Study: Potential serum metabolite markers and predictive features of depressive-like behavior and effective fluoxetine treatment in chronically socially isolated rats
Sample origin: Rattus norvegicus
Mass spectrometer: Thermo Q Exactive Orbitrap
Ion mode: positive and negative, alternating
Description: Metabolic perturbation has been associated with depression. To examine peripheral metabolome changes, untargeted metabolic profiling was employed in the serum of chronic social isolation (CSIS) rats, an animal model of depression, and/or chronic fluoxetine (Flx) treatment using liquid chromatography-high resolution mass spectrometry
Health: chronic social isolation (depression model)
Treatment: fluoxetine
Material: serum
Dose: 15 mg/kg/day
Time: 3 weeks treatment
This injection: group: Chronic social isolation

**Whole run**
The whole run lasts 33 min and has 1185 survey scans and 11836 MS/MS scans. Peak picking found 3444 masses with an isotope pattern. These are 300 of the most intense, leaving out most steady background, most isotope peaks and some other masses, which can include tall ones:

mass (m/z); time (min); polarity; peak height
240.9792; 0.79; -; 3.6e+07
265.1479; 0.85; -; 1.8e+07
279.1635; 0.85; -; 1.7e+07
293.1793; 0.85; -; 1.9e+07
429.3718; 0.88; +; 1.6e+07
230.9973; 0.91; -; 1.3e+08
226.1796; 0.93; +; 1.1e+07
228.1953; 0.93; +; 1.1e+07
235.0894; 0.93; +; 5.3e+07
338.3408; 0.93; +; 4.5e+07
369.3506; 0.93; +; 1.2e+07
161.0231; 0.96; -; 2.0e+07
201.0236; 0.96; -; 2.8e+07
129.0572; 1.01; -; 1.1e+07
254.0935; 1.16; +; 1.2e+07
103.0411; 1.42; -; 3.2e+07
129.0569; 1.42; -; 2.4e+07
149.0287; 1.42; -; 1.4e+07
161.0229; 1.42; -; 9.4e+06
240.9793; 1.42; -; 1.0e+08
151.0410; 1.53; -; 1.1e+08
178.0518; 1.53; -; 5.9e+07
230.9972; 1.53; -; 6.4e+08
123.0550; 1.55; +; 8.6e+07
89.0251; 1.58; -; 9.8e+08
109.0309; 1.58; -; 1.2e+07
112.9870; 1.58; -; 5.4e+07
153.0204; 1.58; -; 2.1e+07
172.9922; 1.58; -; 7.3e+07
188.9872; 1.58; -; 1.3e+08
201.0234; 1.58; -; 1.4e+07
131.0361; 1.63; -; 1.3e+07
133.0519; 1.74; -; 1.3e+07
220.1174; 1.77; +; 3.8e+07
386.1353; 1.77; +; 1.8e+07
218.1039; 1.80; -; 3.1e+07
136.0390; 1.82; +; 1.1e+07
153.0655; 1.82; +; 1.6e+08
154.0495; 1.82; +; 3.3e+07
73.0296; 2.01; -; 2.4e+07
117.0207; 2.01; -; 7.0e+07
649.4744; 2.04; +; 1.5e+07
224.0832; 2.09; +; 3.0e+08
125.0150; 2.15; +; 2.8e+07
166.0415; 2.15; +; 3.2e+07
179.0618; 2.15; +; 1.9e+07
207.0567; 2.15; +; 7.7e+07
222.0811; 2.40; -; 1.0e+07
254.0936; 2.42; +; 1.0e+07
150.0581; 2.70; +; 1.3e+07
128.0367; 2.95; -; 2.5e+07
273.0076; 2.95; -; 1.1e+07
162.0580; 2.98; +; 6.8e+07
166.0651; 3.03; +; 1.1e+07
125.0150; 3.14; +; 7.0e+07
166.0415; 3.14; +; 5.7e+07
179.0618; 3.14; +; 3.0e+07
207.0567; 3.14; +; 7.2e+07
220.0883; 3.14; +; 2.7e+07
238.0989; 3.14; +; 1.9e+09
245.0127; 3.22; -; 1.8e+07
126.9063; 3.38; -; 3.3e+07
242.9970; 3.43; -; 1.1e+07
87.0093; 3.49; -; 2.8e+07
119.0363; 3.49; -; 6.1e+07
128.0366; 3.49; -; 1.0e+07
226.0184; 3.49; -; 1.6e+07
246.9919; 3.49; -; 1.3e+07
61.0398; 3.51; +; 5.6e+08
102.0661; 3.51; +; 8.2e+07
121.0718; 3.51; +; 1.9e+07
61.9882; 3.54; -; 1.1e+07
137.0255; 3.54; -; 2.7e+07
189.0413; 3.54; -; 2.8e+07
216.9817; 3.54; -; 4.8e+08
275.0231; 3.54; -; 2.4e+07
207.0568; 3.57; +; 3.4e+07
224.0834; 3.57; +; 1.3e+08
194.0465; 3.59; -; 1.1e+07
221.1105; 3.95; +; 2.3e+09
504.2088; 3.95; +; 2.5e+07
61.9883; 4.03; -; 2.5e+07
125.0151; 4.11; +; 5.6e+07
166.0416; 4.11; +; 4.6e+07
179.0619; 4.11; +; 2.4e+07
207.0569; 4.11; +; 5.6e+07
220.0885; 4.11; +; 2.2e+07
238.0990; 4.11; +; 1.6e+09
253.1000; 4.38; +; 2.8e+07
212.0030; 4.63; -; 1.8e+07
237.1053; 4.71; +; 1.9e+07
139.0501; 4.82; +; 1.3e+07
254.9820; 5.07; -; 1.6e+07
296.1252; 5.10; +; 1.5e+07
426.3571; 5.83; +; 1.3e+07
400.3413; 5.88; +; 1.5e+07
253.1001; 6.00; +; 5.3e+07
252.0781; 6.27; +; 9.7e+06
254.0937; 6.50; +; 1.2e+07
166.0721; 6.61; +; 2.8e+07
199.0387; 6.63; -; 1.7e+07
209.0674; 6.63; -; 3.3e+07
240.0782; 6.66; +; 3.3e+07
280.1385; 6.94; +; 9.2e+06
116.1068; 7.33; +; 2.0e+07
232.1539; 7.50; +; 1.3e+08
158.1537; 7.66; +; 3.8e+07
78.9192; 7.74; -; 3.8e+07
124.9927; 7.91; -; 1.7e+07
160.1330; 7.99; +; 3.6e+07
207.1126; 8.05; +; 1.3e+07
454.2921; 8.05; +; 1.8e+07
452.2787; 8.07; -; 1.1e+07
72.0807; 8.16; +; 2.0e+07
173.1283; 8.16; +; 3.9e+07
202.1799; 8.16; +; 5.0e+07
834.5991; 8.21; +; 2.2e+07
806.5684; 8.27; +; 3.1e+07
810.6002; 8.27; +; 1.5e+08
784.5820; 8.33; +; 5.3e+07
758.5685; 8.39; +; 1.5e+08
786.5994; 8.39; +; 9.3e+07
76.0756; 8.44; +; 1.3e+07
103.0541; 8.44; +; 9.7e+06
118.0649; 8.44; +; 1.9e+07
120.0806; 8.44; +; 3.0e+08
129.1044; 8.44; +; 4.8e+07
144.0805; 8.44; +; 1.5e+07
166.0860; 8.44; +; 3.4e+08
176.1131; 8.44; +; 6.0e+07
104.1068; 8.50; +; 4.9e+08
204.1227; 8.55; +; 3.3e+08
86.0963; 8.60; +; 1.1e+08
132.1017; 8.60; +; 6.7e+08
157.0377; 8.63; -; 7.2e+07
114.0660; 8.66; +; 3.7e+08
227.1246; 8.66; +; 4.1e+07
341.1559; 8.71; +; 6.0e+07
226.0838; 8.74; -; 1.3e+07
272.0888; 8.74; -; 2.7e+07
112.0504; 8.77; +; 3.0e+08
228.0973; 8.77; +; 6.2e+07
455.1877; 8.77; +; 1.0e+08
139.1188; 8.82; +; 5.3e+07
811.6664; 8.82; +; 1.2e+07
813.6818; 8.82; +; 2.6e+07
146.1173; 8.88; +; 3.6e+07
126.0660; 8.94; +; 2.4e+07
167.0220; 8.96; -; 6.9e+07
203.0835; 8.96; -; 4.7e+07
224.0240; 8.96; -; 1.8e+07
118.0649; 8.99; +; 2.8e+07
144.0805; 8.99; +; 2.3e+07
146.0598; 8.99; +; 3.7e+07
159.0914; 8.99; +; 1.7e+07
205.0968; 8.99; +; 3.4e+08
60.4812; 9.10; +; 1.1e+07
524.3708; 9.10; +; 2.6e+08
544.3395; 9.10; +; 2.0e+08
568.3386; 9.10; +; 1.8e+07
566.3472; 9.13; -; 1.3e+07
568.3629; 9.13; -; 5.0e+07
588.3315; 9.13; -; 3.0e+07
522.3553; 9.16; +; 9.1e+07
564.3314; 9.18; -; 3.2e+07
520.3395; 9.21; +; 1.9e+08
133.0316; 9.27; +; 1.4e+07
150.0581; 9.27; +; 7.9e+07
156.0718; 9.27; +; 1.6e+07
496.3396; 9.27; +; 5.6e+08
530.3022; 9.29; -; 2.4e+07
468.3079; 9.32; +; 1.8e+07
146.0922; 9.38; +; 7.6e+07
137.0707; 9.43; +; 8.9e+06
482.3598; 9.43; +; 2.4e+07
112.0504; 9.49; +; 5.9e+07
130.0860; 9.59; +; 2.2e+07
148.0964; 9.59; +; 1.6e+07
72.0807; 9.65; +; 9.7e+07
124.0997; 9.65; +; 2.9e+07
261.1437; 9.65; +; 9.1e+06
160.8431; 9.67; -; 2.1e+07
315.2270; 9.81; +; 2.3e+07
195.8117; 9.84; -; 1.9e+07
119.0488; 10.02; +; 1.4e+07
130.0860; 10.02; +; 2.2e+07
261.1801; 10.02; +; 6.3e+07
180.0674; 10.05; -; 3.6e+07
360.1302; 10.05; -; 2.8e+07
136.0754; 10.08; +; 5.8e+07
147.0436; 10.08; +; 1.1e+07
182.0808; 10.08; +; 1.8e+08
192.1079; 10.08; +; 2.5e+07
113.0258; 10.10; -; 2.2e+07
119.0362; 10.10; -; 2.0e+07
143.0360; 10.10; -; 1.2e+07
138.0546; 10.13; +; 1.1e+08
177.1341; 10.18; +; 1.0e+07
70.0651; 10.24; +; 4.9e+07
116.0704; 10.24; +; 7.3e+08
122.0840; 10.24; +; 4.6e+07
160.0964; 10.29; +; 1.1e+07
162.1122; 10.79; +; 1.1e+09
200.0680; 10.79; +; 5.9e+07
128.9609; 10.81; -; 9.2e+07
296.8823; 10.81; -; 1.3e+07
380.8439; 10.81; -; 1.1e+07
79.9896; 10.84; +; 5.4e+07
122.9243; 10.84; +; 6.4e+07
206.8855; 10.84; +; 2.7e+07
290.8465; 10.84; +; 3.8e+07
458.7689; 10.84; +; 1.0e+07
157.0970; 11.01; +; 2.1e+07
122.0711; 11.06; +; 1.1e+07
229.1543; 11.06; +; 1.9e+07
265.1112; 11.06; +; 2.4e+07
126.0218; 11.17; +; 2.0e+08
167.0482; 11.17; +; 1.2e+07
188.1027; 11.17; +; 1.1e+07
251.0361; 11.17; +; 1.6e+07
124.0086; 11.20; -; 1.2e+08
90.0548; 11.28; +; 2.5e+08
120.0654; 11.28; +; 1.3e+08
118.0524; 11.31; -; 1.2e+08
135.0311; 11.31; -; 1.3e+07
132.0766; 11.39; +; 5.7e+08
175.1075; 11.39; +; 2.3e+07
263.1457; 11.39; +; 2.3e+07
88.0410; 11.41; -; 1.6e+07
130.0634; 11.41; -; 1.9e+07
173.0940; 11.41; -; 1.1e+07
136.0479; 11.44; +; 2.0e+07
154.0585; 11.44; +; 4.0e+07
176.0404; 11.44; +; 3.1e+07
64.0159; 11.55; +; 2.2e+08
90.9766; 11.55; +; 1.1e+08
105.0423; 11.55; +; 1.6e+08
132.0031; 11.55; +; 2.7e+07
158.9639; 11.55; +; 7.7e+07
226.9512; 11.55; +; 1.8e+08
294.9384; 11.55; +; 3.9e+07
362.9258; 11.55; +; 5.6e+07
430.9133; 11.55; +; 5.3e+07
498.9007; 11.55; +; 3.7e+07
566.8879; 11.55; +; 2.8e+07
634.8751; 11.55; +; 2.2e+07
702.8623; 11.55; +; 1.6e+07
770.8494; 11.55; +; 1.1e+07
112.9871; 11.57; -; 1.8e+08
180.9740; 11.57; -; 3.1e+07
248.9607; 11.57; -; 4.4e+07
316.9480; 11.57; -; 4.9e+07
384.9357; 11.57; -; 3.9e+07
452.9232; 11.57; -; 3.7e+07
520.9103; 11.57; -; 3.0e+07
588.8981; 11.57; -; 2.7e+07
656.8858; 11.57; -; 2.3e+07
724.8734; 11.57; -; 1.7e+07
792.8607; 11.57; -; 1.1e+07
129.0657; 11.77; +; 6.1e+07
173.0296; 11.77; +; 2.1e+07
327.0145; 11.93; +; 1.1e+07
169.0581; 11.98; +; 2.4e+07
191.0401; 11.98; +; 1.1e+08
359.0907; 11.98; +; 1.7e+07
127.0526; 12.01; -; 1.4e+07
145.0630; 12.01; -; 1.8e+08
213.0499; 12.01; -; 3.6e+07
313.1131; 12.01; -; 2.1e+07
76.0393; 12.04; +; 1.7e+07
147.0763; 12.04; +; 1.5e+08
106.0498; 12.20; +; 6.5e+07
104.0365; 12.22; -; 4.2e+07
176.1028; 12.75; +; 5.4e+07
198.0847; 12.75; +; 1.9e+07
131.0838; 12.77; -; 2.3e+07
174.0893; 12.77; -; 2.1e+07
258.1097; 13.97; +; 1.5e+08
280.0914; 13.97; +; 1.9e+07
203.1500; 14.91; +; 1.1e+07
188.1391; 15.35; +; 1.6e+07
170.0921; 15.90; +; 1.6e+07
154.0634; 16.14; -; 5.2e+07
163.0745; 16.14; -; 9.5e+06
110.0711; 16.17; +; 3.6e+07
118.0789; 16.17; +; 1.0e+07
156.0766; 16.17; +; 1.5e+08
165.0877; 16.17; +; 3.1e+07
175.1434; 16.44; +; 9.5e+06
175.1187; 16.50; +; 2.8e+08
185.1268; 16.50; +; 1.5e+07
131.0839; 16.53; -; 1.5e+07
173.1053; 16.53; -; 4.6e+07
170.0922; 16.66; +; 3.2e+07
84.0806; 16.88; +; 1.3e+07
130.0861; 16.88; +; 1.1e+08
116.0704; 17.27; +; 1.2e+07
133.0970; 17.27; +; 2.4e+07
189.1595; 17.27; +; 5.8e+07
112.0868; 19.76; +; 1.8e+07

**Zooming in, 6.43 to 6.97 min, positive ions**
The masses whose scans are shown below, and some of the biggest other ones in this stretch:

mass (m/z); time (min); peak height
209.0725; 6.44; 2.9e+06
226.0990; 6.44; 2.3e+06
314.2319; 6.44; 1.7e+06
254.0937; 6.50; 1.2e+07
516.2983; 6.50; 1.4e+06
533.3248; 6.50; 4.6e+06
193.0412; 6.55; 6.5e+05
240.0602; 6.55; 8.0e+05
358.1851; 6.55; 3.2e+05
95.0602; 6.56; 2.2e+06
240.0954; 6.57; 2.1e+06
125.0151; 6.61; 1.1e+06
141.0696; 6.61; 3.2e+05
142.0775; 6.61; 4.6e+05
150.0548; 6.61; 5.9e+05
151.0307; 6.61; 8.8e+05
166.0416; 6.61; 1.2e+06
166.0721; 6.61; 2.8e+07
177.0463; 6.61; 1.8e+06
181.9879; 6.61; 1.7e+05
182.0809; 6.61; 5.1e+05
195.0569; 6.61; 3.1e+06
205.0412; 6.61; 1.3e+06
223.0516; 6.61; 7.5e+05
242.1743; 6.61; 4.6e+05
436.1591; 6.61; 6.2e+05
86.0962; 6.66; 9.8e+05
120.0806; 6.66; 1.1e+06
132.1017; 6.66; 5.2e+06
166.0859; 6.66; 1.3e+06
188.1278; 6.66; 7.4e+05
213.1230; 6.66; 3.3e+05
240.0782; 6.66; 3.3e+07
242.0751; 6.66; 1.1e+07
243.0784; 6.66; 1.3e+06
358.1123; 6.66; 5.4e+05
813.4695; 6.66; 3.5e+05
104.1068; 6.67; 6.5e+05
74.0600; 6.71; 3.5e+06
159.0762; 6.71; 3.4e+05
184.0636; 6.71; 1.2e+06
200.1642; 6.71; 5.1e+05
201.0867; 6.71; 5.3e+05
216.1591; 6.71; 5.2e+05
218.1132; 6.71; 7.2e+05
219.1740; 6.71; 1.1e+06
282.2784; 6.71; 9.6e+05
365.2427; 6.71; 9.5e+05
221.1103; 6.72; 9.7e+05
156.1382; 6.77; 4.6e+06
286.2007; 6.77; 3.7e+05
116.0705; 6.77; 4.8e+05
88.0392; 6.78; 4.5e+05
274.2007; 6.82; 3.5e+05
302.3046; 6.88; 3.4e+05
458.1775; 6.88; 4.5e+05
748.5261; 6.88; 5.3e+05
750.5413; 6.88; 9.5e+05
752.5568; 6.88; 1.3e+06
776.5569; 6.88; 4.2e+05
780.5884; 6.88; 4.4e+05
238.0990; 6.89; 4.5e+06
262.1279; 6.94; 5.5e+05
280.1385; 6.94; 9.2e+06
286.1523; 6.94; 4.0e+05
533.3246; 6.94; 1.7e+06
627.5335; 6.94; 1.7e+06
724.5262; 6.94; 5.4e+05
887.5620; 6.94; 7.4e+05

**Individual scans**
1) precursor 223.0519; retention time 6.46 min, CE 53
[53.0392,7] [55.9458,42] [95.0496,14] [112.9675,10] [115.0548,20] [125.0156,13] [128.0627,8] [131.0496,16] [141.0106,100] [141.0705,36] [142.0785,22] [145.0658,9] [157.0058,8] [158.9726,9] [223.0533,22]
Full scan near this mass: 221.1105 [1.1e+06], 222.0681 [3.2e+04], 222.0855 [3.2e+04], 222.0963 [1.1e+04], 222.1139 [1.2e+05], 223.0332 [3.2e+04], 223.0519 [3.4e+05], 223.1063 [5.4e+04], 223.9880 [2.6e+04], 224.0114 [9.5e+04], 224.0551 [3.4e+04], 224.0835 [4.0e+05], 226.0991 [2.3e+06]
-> Ion formula C12H12ClO2+; adduct and structure open.
Peaks: 53.0392 C4H5+ | 95.0496 C6H7O+ | 115.0548 C9H7+ | 125.0156 C7H6Cl+ (C5H6O2 lost) | 131.0496 C9H7O+ (C3H5ClO lost) | 141.0106 C7H6ClO+ (C5H6O lost) | 141.0705 C11H9+ (CH3ClO2 lost) | 142.0785 C11H10+• | 145.0658 C10H9O+ (C2H3ClO lost) | 157.0058 C7H6ClO2+ (C5H6 lost) | 223.0533 precursor

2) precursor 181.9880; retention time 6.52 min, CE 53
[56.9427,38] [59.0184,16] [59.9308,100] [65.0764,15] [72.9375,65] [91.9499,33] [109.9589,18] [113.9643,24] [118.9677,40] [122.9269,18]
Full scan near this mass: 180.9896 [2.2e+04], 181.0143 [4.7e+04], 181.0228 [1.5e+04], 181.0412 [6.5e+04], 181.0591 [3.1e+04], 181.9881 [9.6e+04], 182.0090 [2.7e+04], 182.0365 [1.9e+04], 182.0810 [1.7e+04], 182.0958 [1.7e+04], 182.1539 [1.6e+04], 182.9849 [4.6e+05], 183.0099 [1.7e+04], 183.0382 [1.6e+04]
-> Likely inorganic or metal-containing ion. The spectrum may be mixed.

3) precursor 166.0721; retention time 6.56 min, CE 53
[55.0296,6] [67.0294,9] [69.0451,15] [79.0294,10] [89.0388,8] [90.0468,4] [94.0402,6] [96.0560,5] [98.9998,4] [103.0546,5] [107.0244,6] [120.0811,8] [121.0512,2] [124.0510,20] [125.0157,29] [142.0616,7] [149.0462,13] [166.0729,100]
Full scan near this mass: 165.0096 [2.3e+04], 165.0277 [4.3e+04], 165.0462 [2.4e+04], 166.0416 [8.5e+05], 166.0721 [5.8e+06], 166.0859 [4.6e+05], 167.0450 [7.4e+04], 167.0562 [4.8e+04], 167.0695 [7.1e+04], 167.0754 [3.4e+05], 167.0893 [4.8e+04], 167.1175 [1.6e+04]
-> Likely formula C6H7N5O ([M+H]+, ion C6H8N5O+).
Peaks: 55.0296 C2H3N2+ | 67.0294 C3H3N2+ (C3H5N3O lost) | 69.0451 C3H5N2+ (C3H3N3O lost) | 79.0294 C4H3N2+ (C2H5N3O lost) | 94.0402 C4H4N3+ (C2H4N2O lost) | 96.0560 C4H6N3+ (C2H2N2O lost) | 107.0244 C5H3N2O+ (CH5N3 lost) | 121.0512 C5H5N4+ (CH3NO lost) | 124.0510 C5H6N3O+ (CH2N2 lost) | 149.0462 C6H5N4O+ (NH3 lost) | 166.0729 precursor
Chance of each structure for C6H7N5O [M+H]+: 37% 7-MeG, Cn1cnc2nc(N)nc(O)c21 | 8% 9-Methylguanine, Cn1cnc2c(O)nc(N)nc21 | 6% 2-amino-8-methyl-1,7-dihydropurin-6-one, Cc1nc2c(=O)[nH]c(N)nc2[nH]1 | 4% 2-amino-7,8-dihydro-3H-pteridin-4-one, Nc1nc2c(c(=O)[nH]1)N=CCN2 | 45% none of these

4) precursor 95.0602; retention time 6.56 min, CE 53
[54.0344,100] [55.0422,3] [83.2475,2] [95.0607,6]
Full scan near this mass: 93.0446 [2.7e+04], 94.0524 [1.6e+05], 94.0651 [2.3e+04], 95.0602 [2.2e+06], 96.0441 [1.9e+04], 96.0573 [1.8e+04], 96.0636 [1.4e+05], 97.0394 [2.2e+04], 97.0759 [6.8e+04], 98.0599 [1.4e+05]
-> Ion formula C5H7N2+; adduct and structure open.
Peaks: 54.0344 C3H4N+ (C2H3N lost) | 95.0607 precursor

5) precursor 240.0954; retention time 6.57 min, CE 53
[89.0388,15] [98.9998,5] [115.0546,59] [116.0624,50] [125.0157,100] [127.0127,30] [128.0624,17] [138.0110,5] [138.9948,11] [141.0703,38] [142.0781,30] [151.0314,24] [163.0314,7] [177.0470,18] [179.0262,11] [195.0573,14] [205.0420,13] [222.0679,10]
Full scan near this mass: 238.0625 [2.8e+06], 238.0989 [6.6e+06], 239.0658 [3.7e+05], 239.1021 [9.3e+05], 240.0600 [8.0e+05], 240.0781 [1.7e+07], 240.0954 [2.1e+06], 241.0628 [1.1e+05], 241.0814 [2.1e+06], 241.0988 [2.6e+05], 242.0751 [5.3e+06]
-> Tentatively Ketamine, CNC1(c2ccccc2Cl)CCCCC1=O or a related isomer (C13H16ClNO, [M+H]+). What was isolated is the M+2 isotope of that ion. The spectrum may be mixed.

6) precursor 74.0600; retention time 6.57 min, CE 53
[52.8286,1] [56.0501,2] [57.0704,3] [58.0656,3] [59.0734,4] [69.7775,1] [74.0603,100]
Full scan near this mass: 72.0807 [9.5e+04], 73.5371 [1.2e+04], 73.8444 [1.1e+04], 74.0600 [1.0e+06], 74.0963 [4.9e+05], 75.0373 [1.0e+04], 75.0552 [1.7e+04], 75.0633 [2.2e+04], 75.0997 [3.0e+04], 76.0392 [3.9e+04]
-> Likely formula C3H7NO ([M+H]+, ion C3H8NO+).

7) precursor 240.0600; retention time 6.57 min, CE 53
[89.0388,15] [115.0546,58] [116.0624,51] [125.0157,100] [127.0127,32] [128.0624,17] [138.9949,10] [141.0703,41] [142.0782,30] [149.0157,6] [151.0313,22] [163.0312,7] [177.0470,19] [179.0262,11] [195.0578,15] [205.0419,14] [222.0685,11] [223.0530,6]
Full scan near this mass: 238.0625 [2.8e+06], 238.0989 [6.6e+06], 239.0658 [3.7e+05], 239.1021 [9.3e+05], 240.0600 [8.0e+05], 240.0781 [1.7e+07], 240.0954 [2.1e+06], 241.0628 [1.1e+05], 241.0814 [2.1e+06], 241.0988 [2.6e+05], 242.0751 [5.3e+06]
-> Ion formula probably C12H13ClNO2+. What was isolated is the M+2 isotope of that ion. The spectrum may be mixed.

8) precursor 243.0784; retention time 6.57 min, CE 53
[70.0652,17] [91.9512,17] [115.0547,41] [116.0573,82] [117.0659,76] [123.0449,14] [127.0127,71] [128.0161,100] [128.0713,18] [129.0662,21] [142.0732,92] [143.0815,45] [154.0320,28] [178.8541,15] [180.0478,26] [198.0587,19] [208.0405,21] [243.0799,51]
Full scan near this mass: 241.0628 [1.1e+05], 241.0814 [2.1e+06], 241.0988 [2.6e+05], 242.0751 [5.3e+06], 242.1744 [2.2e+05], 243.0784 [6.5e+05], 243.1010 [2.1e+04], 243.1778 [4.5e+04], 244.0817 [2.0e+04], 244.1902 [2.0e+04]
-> Neutral losses: CH3NO to 198.0587.

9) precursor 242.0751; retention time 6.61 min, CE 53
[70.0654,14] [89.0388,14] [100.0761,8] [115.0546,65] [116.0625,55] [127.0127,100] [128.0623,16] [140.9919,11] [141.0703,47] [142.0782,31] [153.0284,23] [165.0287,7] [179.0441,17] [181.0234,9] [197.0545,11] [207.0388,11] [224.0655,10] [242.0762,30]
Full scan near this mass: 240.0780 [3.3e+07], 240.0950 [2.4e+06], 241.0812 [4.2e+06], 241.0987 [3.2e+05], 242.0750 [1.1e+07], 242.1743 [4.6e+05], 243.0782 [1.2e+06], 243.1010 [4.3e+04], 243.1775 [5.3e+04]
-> Likely formula C12H14ClNO2 ([M+H]+, ion C12H15ClNO2+). What was isolated is the M+2 isotope of that ion.

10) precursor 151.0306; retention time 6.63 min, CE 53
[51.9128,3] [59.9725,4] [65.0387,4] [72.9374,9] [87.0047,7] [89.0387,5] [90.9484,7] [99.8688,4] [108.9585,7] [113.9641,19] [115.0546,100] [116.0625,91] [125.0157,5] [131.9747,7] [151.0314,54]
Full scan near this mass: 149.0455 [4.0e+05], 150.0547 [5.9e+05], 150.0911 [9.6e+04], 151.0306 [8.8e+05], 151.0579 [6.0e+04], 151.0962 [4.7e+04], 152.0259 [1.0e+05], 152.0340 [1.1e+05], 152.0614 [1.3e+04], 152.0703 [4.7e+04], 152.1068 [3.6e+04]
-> Ion formula C9H8Cl+; adduct and structure open.
Peaks: 65.0387 C5H5+ (C4H3Cl lost) | 89.0387 C7H5+ (C2H3Cl lost) | 115.0546 C9H7+ (HCl lost) | 116.0625 C9H8+• | 125.0157 C7H6Cl+ (C2H2 lost) | 151.0314 precursor

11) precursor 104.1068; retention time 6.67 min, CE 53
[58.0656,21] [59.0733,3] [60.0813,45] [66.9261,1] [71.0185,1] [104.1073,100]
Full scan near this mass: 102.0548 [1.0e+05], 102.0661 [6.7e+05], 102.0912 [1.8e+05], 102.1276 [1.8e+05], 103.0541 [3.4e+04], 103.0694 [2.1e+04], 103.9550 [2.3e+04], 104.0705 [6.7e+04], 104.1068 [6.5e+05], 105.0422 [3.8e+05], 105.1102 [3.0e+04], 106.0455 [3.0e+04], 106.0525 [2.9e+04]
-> Ion formula C5H14NO+; adduct and structure open. Likely class: Organonitrogen compounds. Possibly formed in the source.
Peaks: 58.0656 C3H8N+ (C2H6O lost) | 60.0813 C3H10N+ (C2H4O lost) | 104.1073 precursor

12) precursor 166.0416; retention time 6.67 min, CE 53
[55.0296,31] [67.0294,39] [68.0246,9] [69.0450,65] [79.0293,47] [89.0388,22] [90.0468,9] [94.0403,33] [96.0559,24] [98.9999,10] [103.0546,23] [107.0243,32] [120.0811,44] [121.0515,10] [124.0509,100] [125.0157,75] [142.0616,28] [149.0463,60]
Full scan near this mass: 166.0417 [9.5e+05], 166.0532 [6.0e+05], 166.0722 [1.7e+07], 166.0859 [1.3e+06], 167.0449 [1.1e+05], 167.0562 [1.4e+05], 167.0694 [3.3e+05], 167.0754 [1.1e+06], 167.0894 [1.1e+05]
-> Ion formula C9H9ClN+; adduct and structure open. A better scan would help confirm this. The spectrum may be mixed.

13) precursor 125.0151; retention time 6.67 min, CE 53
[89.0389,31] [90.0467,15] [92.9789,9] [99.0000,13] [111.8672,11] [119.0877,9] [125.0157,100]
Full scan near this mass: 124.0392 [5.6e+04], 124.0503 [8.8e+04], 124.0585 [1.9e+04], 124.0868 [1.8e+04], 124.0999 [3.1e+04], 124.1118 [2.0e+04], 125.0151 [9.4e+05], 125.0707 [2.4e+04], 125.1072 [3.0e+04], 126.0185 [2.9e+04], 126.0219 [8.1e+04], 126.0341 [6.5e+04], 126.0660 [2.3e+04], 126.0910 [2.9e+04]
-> Ion formula C7H6Cl+; adduct and structure open.
Peaks: 89.0389 C7H5+ (HCl lost) | 90.0467 C7H6+• | 99.0000 C5H4Cl+ (C2H2 lost) | 125.0157 precursor

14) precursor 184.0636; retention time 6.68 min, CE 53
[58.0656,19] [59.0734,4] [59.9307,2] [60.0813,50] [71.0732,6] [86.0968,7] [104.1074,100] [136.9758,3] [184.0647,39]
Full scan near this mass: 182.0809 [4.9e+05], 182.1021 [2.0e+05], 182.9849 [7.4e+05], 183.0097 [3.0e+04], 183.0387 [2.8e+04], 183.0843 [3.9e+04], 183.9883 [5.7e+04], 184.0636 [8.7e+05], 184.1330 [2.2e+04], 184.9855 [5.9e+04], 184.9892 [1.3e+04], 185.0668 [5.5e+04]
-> Ion formula C5H14NO4S+; adduct and structure open. Likely class: Organic sulfuric acids and derivatives.
Peaks: 58.0656 C3H8N+ | 60.0813 C3H10N+ | 86.0968 C5H12N+ (H2O4S lost) | 104.1074 C5H14NO+ (SO3 lost) | 184.0647 precursor

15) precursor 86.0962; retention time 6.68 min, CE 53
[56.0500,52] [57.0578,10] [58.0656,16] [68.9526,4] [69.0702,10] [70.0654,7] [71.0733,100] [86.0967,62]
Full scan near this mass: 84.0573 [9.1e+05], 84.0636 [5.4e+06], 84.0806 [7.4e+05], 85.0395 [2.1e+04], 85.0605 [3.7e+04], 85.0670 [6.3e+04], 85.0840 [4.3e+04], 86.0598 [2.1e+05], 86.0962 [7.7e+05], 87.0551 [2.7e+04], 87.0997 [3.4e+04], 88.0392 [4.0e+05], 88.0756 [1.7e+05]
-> Ion formula C5H12N+; adduct and structure open. Likely class: Organonitrogen compounds.
Peaks: 56.0500 C3H6N+ (C2H6 lost) | 58.0656 C3H8N+ (C2H4 lost) | 69.0702 C5H9+ (NH3 lost) | 70.0654 C4H8N+ (CH4 lost) | 86.0967 precursor

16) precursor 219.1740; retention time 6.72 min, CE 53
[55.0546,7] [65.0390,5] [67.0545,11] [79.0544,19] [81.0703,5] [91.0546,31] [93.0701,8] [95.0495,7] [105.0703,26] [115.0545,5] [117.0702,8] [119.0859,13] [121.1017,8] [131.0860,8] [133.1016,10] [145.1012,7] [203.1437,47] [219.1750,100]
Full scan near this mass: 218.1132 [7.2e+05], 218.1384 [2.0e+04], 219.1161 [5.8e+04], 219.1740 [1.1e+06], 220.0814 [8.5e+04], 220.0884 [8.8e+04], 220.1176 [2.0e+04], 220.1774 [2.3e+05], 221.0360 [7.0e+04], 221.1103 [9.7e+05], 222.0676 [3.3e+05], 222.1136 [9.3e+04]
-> Ion formula C15H23O+; adduct and structure open.
Peaks: 55.0546 C4H7+ | 65.0390 C5H5+ | 67.0545 C5H7+ | 79.0544 C6H7+ | 81.0703 C6H9+ | 91.0546 C7H7+ | 93.0701 C7H9+ | 95.0495 C6H7O+ | 105.0703 C8H9+ | 115.0545 C9H7+ | 117.0702 C9H9+ | 119.0859 C9H11+ | 121.1017 C9H13+ (C6H10O lost) | 131.0860 C10H11+ (C5H12O lost) | 133.1016 C10H13+ (C5H10O lost) | 145.1012 C11H13+ (C4H10O lost) | 203.1437 C14H19O+ (CH4 lost) | 219.1750 precursor

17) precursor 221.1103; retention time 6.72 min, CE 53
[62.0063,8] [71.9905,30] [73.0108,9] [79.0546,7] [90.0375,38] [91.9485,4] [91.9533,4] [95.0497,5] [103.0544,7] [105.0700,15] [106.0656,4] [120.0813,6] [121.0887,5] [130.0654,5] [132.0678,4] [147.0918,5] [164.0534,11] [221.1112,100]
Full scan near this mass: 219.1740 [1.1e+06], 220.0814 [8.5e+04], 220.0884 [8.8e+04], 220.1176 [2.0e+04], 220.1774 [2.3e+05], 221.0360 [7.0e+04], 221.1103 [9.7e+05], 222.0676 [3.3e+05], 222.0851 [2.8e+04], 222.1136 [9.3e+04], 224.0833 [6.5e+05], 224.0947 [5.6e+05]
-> Xylazine, Cc1cccc(C)c1NC1=NCCCS1 or a close isomer (C12H16N2S, [M+H]+).
Peaks: 62.0063 CH4NS+ | 71.9905 C2H2NS+ | 73.0108 C3H5S+ | 79.0546 C6H7+ | 90.0375 C3H8NS+ | 103.0544 C8H7+ | 105.0700 C8H9+ | 106.0656 C7H8N+ | 120.0813 C8H10N+ | 121.0887 C8H11N+• | 130.0654 C9H8N+ (C3H9NS lost) | 147.0918 C9H11N2+ (C3H6S lost) | 164.0534 C9H10NS+ (C3H7N lost) | 221.1112 precursor
Chance of each structure for C12H16N2S [M+H]+: 50% Xylazine, Cc1cccc(C)c1NC1=NCCCS1 | 50% none of these

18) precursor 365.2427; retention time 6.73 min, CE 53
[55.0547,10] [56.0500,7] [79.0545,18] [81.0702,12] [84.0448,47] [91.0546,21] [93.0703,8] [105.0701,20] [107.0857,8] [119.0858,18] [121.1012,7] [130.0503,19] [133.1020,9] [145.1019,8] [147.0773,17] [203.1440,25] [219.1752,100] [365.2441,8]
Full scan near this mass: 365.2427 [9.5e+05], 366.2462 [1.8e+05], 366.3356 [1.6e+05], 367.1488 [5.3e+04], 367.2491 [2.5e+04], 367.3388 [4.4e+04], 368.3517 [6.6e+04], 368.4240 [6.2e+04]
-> Likely formula C20H32N2O4 ([M+H]+, ion C20H33N2O4+). Likely class: Carboxylic acids and derivatives.
Peaks: 55.0547 C4H7+ | 56.0500 C3H6N+ | 79.0545 C6H7+ | 81.0702 C6H9+ | 84.0448 C4H6NO+ | 91.0546 C7H7+ | 93.0703 C7H9+ | 105.0701 C8H9+ | 107.0857 C8H11+ | 119.0858 C9H11+ | 121.1012 C9H13+ | 130.0503 C5H8NO3+ | 133.1020 C10H13+ | 145.1019 C11H13+ | 147.0773 C5H11N2O3+ | 203.1440 C14H19O+ | 219.1752 C15H23O+ | 365.2441 precursor
Chance of each structure for C20H32N2O4 [M+H]+: 9% CC(C)(C)c1cc(CNC(CCC(N)=O)C(=O)O)cc(C(C)(C)C)c1O (in silico) | 5% CC(C)(C)c1cc(CNC(=O)CCC(N)C(=O)O)cc(C(C)(C)C)c1O (in silico) | 86% none of these

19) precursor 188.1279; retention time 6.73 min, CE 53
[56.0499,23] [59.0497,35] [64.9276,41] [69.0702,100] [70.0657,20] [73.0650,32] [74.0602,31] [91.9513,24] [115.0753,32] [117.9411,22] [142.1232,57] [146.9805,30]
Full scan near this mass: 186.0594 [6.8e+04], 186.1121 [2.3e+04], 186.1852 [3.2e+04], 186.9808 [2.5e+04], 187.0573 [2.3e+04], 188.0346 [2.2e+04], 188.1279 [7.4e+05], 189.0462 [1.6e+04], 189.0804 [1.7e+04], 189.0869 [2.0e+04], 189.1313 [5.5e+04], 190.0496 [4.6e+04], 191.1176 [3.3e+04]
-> Ion formula C9H18NO3+; adduct and structure open.
Peaks: 56.0499 C3H6N+ | 59.0497 C3H7O+ | 69.0702 C5H9+ | 70.0657 C4H8N+ | 73.0650 C4H9O+ | 74.0602 C3H8NO+ | 115.0753 C6H11O2+ (C3H7NO lost) | 142.1232 C8H16NO+ (CH2O2 lost)

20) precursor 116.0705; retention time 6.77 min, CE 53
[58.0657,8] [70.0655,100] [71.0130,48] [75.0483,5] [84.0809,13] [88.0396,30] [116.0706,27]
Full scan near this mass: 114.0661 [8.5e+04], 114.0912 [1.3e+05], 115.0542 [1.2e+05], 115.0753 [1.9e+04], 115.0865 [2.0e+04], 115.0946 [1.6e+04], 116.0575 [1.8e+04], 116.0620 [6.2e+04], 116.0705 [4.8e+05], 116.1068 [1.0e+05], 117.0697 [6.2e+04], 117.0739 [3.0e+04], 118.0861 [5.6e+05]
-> Likely formula C5H9NO2 ([M+H]+, ion C5H10NO2+). Likely class: Carboxylic acids and derivatives.
Peaks: 58.0657 C3H8N+ (C2H2O2 lost) | 70.0655 C4H8N+ (CH2O2 lost) | 71.0130 C3H3O2+ (C2H7N lost) | 88.0396 C3H6NO2+ (C2H4 lost) | 116.0706 precursor
Chance of each structure for C5H9NO2 [M+H]+: 41% Proline, O=C(O)C1CCCN1 | 59% none of these

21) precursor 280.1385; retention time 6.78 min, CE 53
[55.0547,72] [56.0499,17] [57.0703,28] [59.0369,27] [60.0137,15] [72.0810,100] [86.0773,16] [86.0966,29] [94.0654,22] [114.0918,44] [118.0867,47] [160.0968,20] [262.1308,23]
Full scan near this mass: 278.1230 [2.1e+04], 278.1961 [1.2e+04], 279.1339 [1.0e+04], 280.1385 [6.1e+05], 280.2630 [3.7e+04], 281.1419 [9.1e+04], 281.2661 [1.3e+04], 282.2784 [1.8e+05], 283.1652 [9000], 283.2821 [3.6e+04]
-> Likely formula C11H21NO7 ([M+H]+, ion C11H22NO7+).
Peaks: 55.0547 C4H7+ | 56.0499 C3H6N+ | 57.0703 C4H9+ | 72.0810 C4H10N+ | 86.0966 C5H12N+ | 94.0654 C6H8N+ | 114.0918 C6H12NO+ | 118.0867 C5H12NO2+ | 160.0968 C7H14NO3+
Chance of each structure for C11H21NO7 [M+H]+: 15% CC(C)C(NC1OC(CO)C(O)C(O)C1O)C(=O)O | 12% CC(C)C(NC(C=O)C(O)C(O)C(O)CO)C(=O)O | 4% Fructosyl valine, CC(C)C(NC1(CO)OC(CO)C(O)C1O)C(=O)O | 3% CC(C)C(N)C(=O)OC(C=O)C(O)C(O)C(O)CO | 66% none of these

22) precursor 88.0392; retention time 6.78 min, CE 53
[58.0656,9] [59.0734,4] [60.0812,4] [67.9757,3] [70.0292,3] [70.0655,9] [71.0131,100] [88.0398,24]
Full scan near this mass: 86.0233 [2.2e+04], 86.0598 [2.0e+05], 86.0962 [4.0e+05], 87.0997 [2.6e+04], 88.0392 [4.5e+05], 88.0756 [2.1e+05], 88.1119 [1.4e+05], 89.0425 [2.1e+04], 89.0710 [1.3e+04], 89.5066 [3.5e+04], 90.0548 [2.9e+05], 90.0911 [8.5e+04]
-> Ion formula C3H6NO2+; adduct and structure open.
Peaks: 71.0131 C3H3O2+ (NH3 lost) | 88.0398 precursor

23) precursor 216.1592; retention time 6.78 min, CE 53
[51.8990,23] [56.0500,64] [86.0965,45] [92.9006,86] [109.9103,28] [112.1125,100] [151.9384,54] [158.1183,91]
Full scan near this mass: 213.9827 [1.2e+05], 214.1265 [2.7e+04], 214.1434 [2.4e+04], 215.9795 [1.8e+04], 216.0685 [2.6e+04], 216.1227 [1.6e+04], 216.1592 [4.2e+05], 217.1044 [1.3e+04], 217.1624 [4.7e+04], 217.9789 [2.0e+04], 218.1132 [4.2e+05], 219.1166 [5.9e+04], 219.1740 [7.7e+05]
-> Likely formula C11H21NO3 ([M+H]+, ion C11H22NO3+). Likely class: Carboxylic acids and derivatives.
Peaks: 56.0500 C3H6N+ | 86.0965 C5H12N+ | 112.1125 C7H14N+ | 158.1183 C8H16NO2+ (C3H6O lost)

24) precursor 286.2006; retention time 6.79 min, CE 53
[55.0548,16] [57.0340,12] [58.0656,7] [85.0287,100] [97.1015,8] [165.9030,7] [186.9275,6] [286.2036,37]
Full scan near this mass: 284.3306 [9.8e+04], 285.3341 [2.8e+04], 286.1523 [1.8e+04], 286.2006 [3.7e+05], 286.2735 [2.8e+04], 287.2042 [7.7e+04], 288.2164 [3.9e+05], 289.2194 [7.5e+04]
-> Ion formula C15H28NO4+; adduct and structure open.
Peaks: 55.0548 C4H7+ | 57.0340 C3H5O+ | 58.0656 C3H8N+ | 85.0287 C4H5O2+ | 97.1015 C7H13+ | 286.2036 precursor

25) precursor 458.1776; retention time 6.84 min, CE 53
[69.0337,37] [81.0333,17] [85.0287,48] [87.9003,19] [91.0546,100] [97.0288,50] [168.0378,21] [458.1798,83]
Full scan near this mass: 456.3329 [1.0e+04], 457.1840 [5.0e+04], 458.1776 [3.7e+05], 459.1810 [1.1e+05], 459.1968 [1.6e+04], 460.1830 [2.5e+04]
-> Unknown.

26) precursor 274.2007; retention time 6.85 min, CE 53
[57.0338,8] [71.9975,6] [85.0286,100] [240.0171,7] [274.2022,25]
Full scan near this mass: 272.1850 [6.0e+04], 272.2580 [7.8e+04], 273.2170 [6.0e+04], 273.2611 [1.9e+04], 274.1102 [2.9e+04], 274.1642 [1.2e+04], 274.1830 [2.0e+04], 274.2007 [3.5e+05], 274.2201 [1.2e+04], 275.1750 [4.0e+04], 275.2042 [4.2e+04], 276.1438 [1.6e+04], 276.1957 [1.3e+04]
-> Ion formula probably C14H28NO4+.
Peaks: 57.0338 C3H5O+ | 85.0286 C4H5O2+ | 274.2022 precursor

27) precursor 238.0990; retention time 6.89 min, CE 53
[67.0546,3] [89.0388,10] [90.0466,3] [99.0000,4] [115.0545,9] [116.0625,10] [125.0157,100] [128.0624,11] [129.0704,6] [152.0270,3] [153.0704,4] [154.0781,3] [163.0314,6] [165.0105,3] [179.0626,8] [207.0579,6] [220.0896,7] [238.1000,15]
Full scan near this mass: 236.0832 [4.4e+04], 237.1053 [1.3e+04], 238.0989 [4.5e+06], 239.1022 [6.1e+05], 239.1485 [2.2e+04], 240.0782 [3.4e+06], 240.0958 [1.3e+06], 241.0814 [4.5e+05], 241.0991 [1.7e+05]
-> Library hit: Ketamine; C13H16ClNO; [M+H]+; CNC1(c2ccccc2Cl)CCCCC1=O. Class: Benzenoids > Benzene and substituted derivatives.
Peaks: 67.0546 C5H7+ | 89.0388 C7H5+ | 99.0000 C5H4Cl+ | 115.0545 C9H7+ | 125.0157 C7H6Cl+ chlorobenzyl | 128.0624 C10H8+• | 129.0704 C10H9+ | 152.0270 C8H7ClN+ (C5H10O lost) | 163.0314 C10H8Cl+ (C3H9NO lost) | 165.0105 C9H6ClO+ (C4H11N lost) | 238.1000 precursor

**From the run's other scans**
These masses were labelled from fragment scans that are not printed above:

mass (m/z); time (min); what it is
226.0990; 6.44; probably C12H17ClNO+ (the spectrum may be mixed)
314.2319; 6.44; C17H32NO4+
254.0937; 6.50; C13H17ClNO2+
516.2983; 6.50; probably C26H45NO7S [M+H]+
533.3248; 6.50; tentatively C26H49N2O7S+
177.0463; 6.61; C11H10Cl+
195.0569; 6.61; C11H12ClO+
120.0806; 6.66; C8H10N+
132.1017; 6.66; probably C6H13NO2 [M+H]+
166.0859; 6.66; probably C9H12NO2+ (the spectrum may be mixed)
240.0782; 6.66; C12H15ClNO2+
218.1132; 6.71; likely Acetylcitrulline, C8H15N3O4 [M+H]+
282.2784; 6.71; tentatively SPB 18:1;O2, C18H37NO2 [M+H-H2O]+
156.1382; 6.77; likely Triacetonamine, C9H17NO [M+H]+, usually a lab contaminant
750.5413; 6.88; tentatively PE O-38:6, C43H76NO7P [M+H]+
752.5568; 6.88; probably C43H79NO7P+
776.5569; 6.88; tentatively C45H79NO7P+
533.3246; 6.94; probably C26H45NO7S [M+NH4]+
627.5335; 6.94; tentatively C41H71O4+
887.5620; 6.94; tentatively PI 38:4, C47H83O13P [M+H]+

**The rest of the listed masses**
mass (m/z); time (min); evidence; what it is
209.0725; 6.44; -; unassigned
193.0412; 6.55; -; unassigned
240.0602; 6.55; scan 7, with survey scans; probably an isotope peak of 238.0625
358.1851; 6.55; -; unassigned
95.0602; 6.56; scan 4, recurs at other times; C5H7N2+ (perhaps background, or a peak's tail)
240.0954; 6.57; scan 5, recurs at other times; perhaps an isotope peak of C13H17ClNO+ (perhaps background, or a peak's tail)
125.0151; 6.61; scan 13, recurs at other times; C7H6Cl+ (perhaps background, or a peak's tail)
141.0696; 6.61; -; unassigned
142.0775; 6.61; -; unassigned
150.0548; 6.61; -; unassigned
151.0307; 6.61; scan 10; C9H8Cl+
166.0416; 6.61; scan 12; probably C9H9ClN+ (the spectrum may be mixed)
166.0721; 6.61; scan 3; probably C6H7N5O [M+H]+
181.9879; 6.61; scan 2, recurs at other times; probably an inorganic or metal-containing ion (perhaps background, or a peak's tail)
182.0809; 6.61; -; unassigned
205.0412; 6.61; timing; probably [M+H-H2O]+ of the molecule that gives 240.0782 (C12H11ClO2)
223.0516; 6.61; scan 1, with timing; probably [M+H]+ of the molecule that gives 240.0782 (C12H11ClO2)
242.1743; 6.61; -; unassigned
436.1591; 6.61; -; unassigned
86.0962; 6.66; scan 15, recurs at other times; C5H12N+ (perhaps background, or a peak's tail)
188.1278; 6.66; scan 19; C9H18NO3+
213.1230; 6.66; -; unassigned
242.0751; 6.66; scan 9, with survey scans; probably an isotope peak of 240.0782
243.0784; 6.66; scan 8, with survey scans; probably an isotope peak of 240.0782
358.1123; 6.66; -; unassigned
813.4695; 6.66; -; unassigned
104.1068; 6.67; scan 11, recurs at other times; C5H14NO+ (perhaps background, or a peak's tail)
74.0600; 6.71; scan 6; probably C3H7NO [M+H]+
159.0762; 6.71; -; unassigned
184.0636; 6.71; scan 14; C5H14NO4S+
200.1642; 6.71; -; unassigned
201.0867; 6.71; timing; probably [M+H-NH3]+ of the molecule that gives 218.1132 (likely Acetylcitrulline)
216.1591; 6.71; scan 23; probably C11H21NO3 [M+H]+
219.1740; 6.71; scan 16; C15H23O+
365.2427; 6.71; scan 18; probably C20H32N2O4 [M+H]+
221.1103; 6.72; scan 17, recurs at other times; Xylazine or an isomer, C12H16N2S [M+H]+ (perhaps background, or a peak's tail)
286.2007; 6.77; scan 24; C15H28NO4+
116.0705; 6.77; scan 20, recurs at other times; probably C5H9NO2 [M+H]+ (perhaps background, or a peak's tail)
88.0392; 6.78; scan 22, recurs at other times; C3H6NO2+ (perhaps background, or a peak's tail)
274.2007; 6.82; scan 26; tentatively C14H28NO4+
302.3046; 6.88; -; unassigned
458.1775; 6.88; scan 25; unassigned
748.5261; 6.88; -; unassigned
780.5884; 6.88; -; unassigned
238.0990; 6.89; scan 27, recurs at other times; putatively Ketamine, C13H16ClNO [M+H]+ (perhaps background, or a peak's tail)
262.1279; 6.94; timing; probably [M+H-H2O]+ of the molecule that gives 280.1385 (C11H21NO7)
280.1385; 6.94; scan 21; probably C11H21NO7 [M+H]+
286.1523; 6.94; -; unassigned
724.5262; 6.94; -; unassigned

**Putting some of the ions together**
- At 6.66 min, 3 masses probably come from one molecule, C12H11ClO2: 240.0782 [M+NH4]+, 223.0516 [M+H]+ and 205.0412 [M+H-H2O]+.
- At 6.71 min, 2 masses probably come from one molecule, likely Acetylcitrulline (C8H15N3O4): 218.1132 [M+H]+ and 201.0867 [M+H-NH3]+.
- At 6.94 min, 2 masses probably come from one molecule, C11H21NO7: 280.1385 [M+H]+ and 262.1279 [M+H-H2O]+.